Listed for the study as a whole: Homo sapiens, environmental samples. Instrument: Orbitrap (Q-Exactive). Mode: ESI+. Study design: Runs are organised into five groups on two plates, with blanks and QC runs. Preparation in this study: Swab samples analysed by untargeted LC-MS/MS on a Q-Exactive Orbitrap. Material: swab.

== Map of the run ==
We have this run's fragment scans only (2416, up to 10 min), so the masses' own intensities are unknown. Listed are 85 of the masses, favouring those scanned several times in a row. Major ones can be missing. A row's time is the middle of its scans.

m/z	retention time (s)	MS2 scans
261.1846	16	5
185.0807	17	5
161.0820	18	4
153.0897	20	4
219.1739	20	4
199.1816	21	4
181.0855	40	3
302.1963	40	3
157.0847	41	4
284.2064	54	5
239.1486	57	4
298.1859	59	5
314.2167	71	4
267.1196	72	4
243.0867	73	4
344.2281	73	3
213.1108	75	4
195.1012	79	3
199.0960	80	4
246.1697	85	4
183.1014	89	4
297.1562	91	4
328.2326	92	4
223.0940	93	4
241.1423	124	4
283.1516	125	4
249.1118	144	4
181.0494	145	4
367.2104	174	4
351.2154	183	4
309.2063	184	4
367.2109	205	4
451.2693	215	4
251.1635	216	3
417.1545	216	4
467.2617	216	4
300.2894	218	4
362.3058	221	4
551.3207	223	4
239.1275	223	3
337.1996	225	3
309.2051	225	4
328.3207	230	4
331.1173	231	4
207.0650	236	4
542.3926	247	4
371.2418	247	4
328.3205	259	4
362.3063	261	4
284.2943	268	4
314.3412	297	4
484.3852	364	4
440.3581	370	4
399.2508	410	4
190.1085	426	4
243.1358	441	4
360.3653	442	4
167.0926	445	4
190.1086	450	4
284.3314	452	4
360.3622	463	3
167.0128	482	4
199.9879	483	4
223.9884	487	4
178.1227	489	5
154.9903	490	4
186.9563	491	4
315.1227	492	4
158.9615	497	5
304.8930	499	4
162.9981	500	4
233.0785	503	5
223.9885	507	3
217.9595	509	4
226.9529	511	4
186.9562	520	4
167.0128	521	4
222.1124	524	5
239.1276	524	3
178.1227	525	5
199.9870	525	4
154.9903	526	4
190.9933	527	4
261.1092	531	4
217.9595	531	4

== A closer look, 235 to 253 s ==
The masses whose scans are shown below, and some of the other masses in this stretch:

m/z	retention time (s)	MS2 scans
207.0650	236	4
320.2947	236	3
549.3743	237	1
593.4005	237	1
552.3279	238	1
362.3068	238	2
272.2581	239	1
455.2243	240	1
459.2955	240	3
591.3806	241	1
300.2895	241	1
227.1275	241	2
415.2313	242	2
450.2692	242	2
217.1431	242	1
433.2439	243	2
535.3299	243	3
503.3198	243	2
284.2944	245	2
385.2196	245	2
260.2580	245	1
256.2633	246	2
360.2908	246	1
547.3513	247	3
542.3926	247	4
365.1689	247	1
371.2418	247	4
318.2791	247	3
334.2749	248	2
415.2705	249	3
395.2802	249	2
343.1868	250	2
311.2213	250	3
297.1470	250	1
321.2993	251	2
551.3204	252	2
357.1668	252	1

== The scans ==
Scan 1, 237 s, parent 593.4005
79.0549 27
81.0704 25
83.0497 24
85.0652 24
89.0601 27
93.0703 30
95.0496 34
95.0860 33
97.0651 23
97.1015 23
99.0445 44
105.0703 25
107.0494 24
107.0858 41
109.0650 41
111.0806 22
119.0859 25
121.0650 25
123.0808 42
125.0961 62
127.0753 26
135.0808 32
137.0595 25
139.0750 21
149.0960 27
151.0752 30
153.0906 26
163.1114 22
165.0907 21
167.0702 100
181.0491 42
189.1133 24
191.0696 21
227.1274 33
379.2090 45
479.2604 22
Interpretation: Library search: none. Ranked ion formulas (unconfirmed): C29H57N2O10+ 0.21. Fragments with one fitting formula: 135.0808 C9H11O+, 123.0808 C8H11O+, 121.0650 C8H9O+, 119.0859 C9H11+, 111.0806 C7H11O+, 109.0650 C7H9O+, 107.0858 C8H11+, 107.0494 C7H7O+, 105.0703 C8H9+, 99.0445 C5H7O2+, 97.1015 C7H13+, 97.0651 C6H9O+, 95.0860 C7H11+, 95.0496 C6H7O+, 93.0703 C7H9+, 89.0601 C4H9O2+, 85.0652 C5H9O+, 83.0497 C5H7O+, 81.0704 C6H9+, 79.0549 C6H7+.

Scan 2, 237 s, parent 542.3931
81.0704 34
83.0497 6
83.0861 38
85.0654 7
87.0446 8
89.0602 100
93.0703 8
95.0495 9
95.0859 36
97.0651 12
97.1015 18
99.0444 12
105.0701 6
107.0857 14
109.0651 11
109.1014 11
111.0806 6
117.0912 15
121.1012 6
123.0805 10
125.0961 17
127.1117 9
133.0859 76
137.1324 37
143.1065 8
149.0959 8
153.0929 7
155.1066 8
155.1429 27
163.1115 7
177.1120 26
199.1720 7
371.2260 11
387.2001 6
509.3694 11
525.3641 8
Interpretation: C26H56NO10+; most likely C26H52O10 as [M+NH4]+. No structure assigned. Estimated probability 0.96.
Assigned peaks: 81.0704 C6H9+ | 83.0497 C5H7O+ | 83.0861 C6H11+ | 85.0654 C5H9O+ | 87.0446 C4H7O2+ | 89.0602 C4H9O2+ | 93.0703 C7H9+ | 95.0495 C6H7O+ | 95.0859 C7H11+ | 97.0651 C6H9O+ | 97.1015 C7H13+ | 99.0444 C5H7O2+ | 105.0701 C8H9+ | 107.0857 C8H11+ | 109.0651 C7H9O+ | 109.1014 C8H13+ | 111.0806 C7H11O+ | 117.0912 C6H13O2+ | 121.1012 C9H13+ | 123.0805 C8H11O+ | 125.0961 C8H13O+ | 127.1117 C8H15O+ | 137.1324 C10H17+ | 143.1065 C8H15O2+ | 149.0959 C10H13O+ | 155.1066 C9H15O2+ | 155.1429 C10H19O+ | 163.1115 C11H15O+ | 177.1120 C8H17O4+ | 371.2260 C16H35O9+ | 525.3641 C26H53O10+ loss of NH3

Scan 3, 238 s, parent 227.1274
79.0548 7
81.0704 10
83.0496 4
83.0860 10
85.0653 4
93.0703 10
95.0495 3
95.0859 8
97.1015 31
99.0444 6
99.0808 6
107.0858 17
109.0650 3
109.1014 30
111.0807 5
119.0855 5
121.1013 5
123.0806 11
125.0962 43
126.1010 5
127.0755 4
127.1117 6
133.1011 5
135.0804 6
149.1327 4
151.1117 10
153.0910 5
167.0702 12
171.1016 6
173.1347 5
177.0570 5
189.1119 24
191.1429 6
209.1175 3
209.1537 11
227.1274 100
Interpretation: Ion formula C12H19O4+; adduct and structure open. May be an in-source fragment. Estimated probability 0.99.
Assigned peaks: 79.0548 C6H7+ | 81.0704 C6H9+ | 83.0496 C5H7O+ | 83.0860 C6H11+ | 85.0653 C5H9O+ | 93.0703 C7H9+ | 95.0495 C6H7O+ | 95.0859 C7H11+ | 97.1015 C7H13+ | 99.0444 C5H7O2+ | 99.0808 C6H11O+ | 107.0858 C8H11+ | 109.0650 C7H9O+ | 109.1014 C8H13+ | 111.0807 C7H11O+ | 119.0855 C9H11+ | 121.1013 C9H13+ | 123.0806 C8H11O+ | 125.0962 C8H13O+ | 127.0755 C7H11O2+ | 127.1117 C8H15O+ | 135.0804 C9H11O+ loss of C3H8O3 | 149.1327 C11H17+ loss of CH2O4 | 151.1117 C10H15O+ loss of C2H4O3 | 153.0910 C9H13O2+ loss of C3H6O2 | 167.0702 C9H11O3+ loss of C3H8O | 171.1016 C9H15O3+ loss of C3H4O | 189.1119 C9H17O4+ loss of C3H2 | 209.1175 C12H17O3+ loss of H2O | 227.1274 precursor

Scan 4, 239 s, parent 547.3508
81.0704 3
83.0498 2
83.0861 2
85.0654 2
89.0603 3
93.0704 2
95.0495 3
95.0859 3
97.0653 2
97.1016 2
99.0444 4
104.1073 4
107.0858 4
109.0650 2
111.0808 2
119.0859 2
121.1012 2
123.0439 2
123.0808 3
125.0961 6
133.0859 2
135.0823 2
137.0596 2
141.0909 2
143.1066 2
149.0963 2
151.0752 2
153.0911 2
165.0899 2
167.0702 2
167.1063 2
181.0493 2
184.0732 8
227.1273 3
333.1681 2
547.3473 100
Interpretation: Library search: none. Ranked ion formulas (unconfirmed): C27H52N2O7P+ 0.14. Fragments with one fitting formula: 123.0808 C8H11O+, 121.1012 C9H13+, 119.0859 C9H11+, 111.0808 C7H11O+, 109.0650 C7H9O+, 107.0858 C8H11+, 104.1073 C5H14NO+, 99.0444 C5H7O2+, 97.1016 C7H13+, 97.0653 C6H9O+, 95.0859 C7H11+, 95.0495 C6H7O+, 93.0704 C7H9+, 89.0603 C4H9O2+, 85.0654 C5H9O+, 83.0861 C6H11+, 83.0498 C5H7O+, 81.0704 C6H9+.

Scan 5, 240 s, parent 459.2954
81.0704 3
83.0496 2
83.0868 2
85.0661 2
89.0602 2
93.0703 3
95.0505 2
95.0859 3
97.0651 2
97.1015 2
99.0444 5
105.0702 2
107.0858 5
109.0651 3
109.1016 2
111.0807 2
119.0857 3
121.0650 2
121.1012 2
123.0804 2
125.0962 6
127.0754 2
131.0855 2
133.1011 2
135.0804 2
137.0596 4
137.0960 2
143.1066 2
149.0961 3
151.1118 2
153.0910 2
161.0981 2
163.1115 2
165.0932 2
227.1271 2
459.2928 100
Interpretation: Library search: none. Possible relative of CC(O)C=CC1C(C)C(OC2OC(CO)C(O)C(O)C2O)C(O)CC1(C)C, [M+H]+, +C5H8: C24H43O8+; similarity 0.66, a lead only. Ranked ion formulas (unconfirmed): C24H43O8+ 0.75. Top candidate: [M+H]+ of C24H42O8. If C24H43O8+: assigned ions: 227.1271 C12H19O4+, 163.1115 C11H15O+, 153.0910 C9H13O2+, 151.1118 C10H15O+, 149.0961 C10H13O+, 143.1066 C8H15O2+, 137.0960 C9H13O+, 137.0596 C8H9O2+, 135.0804 C9H11O+, 131.0855 C10H11+, 127.0754 C7H11O2+, 125.0962 C8H13O+, 123.0804 C8H11O+, 121.1012 C9H13+, 121.0650 C8H9O+, 119.0857 C9H11+, 111.0807 C7H11O+, 109.1016 C8H13+, 109.0651 C7H9O+, 107.0858 C8H11+, 105.0702 C8H9+, 99.0444 C5H7O2+, 97.1015 C7H13+, 97.0651 C6H9O+, 95.0859 C7H11+, 93.0703 C7H9+, 89.0602 C4H9O2+, 83.0496 C5H7O+, 81.0704 C6H9+.

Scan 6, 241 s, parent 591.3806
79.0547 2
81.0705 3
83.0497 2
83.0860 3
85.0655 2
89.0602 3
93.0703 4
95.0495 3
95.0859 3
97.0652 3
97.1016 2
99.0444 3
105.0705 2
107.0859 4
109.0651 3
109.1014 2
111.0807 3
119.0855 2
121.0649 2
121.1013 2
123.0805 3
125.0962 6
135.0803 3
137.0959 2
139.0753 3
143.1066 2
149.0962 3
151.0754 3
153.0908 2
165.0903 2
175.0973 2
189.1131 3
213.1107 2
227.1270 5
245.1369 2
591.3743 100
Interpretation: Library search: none. No formula scored well. Fragments with one fitting formula: 121.1013 C9H13+, 119.0855 C9H11+, 111.0807 C7H11O+, 109.1014 C8H13+, 109.0651 C7H9O+, 107.0859 C8H11+, 105.0705 C8H9+, 99.0444 C5H7O2+, 97.1016 C7H13+, 97.0652 C6H9O+, 95.0859 C7H11+, 95.0495 C6H7O+, 93.0703 C7H9+, 89.0602 C4H9O2+, 85.0655 C5H9O+, 83.0860 C6H11+, 83.0497 C5H7O+, 81.0705 C6H9+, 79.0547 C6H7+.

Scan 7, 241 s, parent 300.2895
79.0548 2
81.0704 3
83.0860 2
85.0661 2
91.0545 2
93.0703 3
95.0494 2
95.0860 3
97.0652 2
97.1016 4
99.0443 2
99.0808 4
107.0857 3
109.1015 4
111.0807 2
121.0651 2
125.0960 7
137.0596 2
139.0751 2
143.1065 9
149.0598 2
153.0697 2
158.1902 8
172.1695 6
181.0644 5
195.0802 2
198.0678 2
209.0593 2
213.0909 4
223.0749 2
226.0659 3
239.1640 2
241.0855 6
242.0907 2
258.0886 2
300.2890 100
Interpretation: Ion formula C18H38NO2+; adduct and structure open. Estimated probability 0.92.
Assigned peaks: 79.0548 C6H7+ | 81.0704 C6H9+ | 83.0860 C6H11+ | 91.0545 C7H7+ | 93.0703 C7H9+ | 95.0494 C6H7O+ | 95.0860 C7H11+ | 97.0652 C6H9O+ | 97.1016 C7H13+ | 99.0443 C5H7O2+ | 99.0808 C6H11O+ | 107.0857 C8H11+ | 109.1015 C8H13+ | 111.0807 C7H11O+ | 125.0960 C8H13O+ | 143.1065 C8H15O2+ | 158.1902 C10H24N+ | 172.1695 C10H22NO+ | 300.2890 precursor

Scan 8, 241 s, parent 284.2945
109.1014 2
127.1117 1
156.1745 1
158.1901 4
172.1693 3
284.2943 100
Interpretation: C18H38NO+; most likely C18H37NO as [M+H]+. No structure assigned. Estimated probability 0.84.
Assigned peaks: 109.1014 C8H13+ | 127.1117 C8H15O+ | 156.1745 C10H22N+ | 158.1901 C10H24N+ | 172.1693 C10H22NO+ | 284.2943 precursor

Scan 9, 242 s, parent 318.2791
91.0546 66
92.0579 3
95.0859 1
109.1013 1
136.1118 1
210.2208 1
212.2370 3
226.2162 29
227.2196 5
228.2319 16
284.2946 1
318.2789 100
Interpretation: Ion formula C21H36NO+; adduct and structure open. Estimated probability 1.00. Likely class: Benzene and substituted derivatives.
Assigned peaks: 91.0546 C7H7+ | 212.2370 C14H30N+ | 226.2162 C14H28NO+ loss of C7H8 | 228.2319 C14H30NO+ loss of C7H6 | 318.2789 precursor

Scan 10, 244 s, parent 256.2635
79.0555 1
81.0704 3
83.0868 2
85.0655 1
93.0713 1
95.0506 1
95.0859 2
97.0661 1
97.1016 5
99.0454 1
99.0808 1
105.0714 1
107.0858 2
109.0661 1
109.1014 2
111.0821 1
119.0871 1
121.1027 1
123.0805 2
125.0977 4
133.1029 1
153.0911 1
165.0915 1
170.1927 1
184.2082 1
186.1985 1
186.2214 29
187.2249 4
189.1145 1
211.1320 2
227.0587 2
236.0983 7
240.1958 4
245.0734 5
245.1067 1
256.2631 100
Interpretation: C16H34NO+; most likely C16H33NO as [M+H]+. No structure assigned. Estimated probability 0.93.
Assigned peaks: 81.0704 C6H9+ | 95.0859 C7H11+ | 97.1016 C7H13+ | 99.0808 C6H11O+ | 107.0858 C8H11+ | 109.1014 C8H13+ | 186.2214 C12H28N+ loss of C4H6O | 256.2631 precursor

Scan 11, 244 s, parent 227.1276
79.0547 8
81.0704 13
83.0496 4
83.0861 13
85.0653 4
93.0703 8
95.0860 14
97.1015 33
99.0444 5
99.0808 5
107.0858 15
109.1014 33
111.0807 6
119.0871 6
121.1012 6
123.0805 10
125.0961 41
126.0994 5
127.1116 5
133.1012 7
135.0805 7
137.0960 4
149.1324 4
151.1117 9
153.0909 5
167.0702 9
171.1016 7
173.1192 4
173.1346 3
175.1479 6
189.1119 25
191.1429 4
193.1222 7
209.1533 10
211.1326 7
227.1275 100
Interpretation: Ion formula C12H19O4+; adduct and structure open. May be an in-source fragment. Estimated probability 0.99.
Assigned peaks: 79.0547 C6H7+ | 81.0704 C6H9+ | 83.0496 C5H7O+ | 83.0861 C6H11+ | 85.0653 C5H9O+ | 93.0703 C7H9+ | 95.0860 C7H11+ | 97.1015 C7H13+ | 99.0444 C5H7O2+ | 99.0808 C6H11O+ | 107.0858 C8H11+ | 109.1014 C8H13+ | 111.0807 C7H11O+ | 121.1012 C9H13+ | 123.0805 C8H11O+ | 125.0961 C8H13O+ | 127.1116 C8H15O+ | 135.0805 C9H11O+ loss of C3H8O3 | 137.0960 C9H13O+ loss of C3H6O3 | 149.1324 C11H17+ loss of CH2O4 | 151.1117 C10H15O+ loss of C2H4O3 | 153.0909 C9H13O2+ loss of C3H6O2 | 167.0702 C9H11O3+ loss of C3H8O | 171.1016 C9H15O3+ loss of C3H4O | 189.1119 C9H17O4+ loss of C3H2 | 227.1275 precursor

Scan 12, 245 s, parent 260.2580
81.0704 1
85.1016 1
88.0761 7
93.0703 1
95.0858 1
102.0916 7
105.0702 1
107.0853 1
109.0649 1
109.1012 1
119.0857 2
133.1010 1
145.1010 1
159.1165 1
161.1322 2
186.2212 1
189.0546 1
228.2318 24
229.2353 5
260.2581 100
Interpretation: Ion formula C15H34NO2+; adduct and structure open. Estimated probability 1.00. Likely class: Fatty Acyls.
Assigned peaks: 81.0704 C6H9+ | 95.0858 C7H11+ | 228.2318 C14H30NO+ loss of CH4O | 260.2581 precursor

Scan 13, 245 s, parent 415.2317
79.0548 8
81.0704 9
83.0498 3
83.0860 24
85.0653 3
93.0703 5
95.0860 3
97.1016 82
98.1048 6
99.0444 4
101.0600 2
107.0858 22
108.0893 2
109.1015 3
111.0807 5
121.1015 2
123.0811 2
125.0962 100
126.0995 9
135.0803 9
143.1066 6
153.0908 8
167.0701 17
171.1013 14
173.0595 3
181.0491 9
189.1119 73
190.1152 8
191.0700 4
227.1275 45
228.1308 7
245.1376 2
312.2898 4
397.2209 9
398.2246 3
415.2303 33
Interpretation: Ion formula C21H35O8+; adduct and structure open. Estimated probability 0.94.
Assigned peaks: 79.0548 C6H7+ | 81.0704 C6H9+ | 83.0860 C6H11+ | 93.0703 C7H9+ | 97.1016 C7H13+ | 99.0444 C5H7O2+ | 107.0858 C8H11+ | 111.0807 C7H11O+ | 125.0962 C8H13O+ | 135.0803 C9H11O+ | 143.1066 C8H15O2+ | 153.0908 C9H13O2+ | 167.0701 C9H11O3+ | 171.1013 C9H15O3+ | 181.0491 C9H9O4+ | 189.1119 C9H17O4+ | 227.1275 C12H19O4+ | 397.2209 C21H33O7+ loss of H2O | 415.2303 precursor

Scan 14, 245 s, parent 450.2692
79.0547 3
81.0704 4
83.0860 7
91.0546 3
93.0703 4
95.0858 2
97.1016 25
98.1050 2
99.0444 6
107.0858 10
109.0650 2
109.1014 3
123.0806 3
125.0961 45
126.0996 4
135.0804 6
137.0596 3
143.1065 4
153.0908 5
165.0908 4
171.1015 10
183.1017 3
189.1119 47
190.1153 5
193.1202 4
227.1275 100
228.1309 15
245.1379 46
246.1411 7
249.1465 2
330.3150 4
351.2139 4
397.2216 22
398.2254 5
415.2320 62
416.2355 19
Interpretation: Ion formula probably C21H40NO9+.
Assigned peaks: 83.0860 C6H11+ | 93.0703 C7H9+ | 97.1016 C7H13+ | 99.0444 C5H7O2+ | 107.0858 C8H11+ | 125.0961 C8H13O+ | 135.0804 C9H11O+ | 153.0908 C9H13O2+ | 165.0908 C10H13O2+ | 171.1015 C9H15O3+ | 189.1119 C9H17O4+ | 227.1275 C12H19O4+ | 245.1379 C12H21O5+ | 397.2216 C21H33O7+ loss of 2 H2O + NH3 | 415.2320 C21H35O8+ loss of H2O + NH3

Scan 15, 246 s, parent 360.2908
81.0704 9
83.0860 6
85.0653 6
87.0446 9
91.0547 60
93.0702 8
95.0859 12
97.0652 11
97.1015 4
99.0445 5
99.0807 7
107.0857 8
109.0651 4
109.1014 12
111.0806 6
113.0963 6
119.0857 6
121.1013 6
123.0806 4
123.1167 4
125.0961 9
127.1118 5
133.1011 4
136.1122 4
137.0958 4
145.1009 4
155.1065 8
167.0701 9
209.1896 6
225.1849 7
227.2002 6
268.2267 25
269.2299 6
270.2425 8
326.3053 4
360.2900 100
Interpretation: C23H38NO2+; most likely C23H38NO2 as [M]+. No structure assigned. Estimated probability 0.74. Likely class: Benzene and substituted derivatives.
Assigned peaks: 81.0704 C6H9+ | 83.0860 C6H11+ | 85.0653 C5H9O+ | 87.0446 C4H7O2+ | 91.0547 C7H7+ | 93.0702 C7H9+ | 95.0859 C7H11+ | 97.0652 C6H9O+ | 97.1015 C7H13+ | 99.0445 C5H7O2+ | 99.0807 C6H11O+ | 107.0857 C8H11+ | 109.0651 C7H9O+ | 109.1014 C8H13+ | 111.0806 C7H11O+ | 113.0963 C7H13O+ | 119.0857 C9H11+ | 121.1013 C9H13+ | 123.0806 C8H11O+ | 123.1167 C9H15+ | 125.0961 C8H13O+ | 127.1118 C8H15O+ | 136.1122 C9H14N+ | 137.0958 C9H13O+ | 145.1009 C11H13+ | 155.1065 C9H15O2+ | 209.1896 C14H25O+ | 225.1849 C14H25O2+ | 227.2002 C14H27O2+ | 268.2267 C16H30NO2+ loss of C7H8 | 270.2425 C16H32NO2+ loss of C7H6 | 360.2900 precursor

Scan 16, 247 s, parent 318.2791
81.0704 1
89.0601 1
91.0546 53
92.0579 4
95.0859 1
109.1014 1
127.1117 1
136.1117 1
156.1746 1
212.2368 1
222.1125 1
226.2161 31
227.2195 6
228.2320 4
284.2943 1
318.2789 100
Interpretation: Ion formula C21H36NO+; adduct and structure open. Estimated probability 1.00. Likely class: Benzene and substituted derivatives.
Assigned peaks: 91.0546 C7H7+ | 226.2161 C14H28NO+ loss of C7H8 | 228.2320 C14H30NO+ loss of C7H6 | 318.2789 precursor

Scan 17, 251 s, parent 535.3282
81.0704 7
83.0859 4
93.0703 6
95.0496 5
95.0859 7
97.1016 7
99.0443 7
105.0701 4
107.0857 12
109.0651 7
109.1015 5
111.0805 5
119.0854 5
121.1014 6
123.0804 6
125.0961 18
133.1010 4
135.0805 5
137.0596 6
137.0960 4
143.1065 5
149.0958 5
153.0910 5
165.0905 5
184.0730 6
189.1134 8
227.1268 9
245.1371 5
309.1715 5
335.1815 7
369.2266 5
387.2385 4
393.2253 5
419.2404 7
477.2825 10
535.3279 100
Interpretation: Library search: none. Ranked ion formulas (unconfirmed): C30H47O8+ 0.62. If C30H47O8+: assigned product ions: 477.2825 C27H41O7+, 393.2253 C22H33O6+, 387.2385 C20H35O7+, 369.2266 C20H33O6+, 309.1715 C17H25O5+, 245.1371 C12H21O5+, 227.1268 C12H19O4+, 189.1134 C9H17O4+, 165.0905 C10H13O2+, 153.0910 C9H13O2+, 149.0958 C10H13O+, 143.1065 C8H15O2+, 137.0960 C9H13O+, 137.0596 C8H9O2+, 135.0805 C9H11O+, 125.0961 C8H13O+, 123.0804 C8H11O+, 121.1014 C9H13+, 119.0854 C9H11+, 111.0805 C7H11O+, 109.1015 C8H13+, 109.0651 C7H9O+, 107.0857 C8H11+, 105.0701 C8H9+, 99.0443 C5H7O2+, 97.1016 C7H13+, 95.0859 C7H11+, 95.0496 C6H7O+, 93.0703 C7H9+, 83.0859 C6H11+, 81.0704 C6H9+.

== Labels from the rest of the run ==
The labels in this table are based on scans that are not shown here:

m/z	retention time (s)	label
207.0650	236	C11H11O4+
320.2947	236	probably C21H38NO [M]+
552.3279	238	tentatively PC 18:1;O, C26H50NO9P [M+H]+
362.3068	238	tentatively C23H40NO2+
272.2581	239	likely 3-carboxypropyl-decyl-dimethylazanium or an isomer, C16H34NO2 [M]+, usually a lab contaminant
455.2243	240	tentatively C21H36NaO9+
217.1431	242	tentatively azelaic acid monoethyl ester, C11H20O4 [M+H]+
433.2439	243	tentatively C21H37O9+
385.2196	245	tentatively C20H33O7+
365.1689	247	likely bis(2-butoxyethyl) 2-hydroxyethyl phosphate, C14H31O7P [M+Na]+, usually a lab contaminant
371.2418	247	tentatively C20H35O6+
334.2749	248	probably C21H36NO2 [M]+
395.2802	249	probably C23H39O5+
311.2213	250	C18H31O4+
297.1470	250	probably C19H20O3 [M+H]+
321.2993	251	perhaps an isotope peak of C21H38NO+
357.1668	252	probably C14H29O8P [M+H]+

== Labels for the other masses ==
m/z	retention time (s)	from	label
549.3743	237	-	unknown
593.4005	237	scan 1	unknown
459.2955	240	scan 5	unknown
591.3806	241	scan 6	unknown
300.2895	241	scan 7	C18H38NO2+
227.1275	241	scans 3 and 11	C12H19O4+
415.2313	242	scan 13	C21H35O8+
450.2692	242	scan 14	tentatively C21H40NO9+
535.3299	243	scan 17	unknown
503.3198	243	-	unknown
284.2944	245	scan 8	probably C18H37NO [M+H]+
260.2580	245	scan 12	C15H34NO2+
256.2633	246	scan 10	probably C16H33NO [M+H]+
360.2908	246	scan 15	probably C23H38NO2 [M]+
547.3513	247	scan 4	unknown
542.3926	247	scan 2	probably C26H52O10 [M+NH4]+
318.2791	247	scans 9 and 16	C21H36NO+
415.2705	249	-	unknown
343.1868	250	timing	probably [M+H]+ of the molecule that gives 365.1689 (likely bis(2-butoxyethyl) 2-hydroxyethyl phosphate), usually a lab contaminant
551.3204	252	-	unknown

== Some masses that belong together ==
- At 247 s, 2 masses probably come from one molecule, likely bis(2-butoxyethyl) 2-hydroxyethyl phosphate (C14H31O7P), usually a lab contaminant: 365.1689 [M+Na]+ and 343.1868 [M+H]+.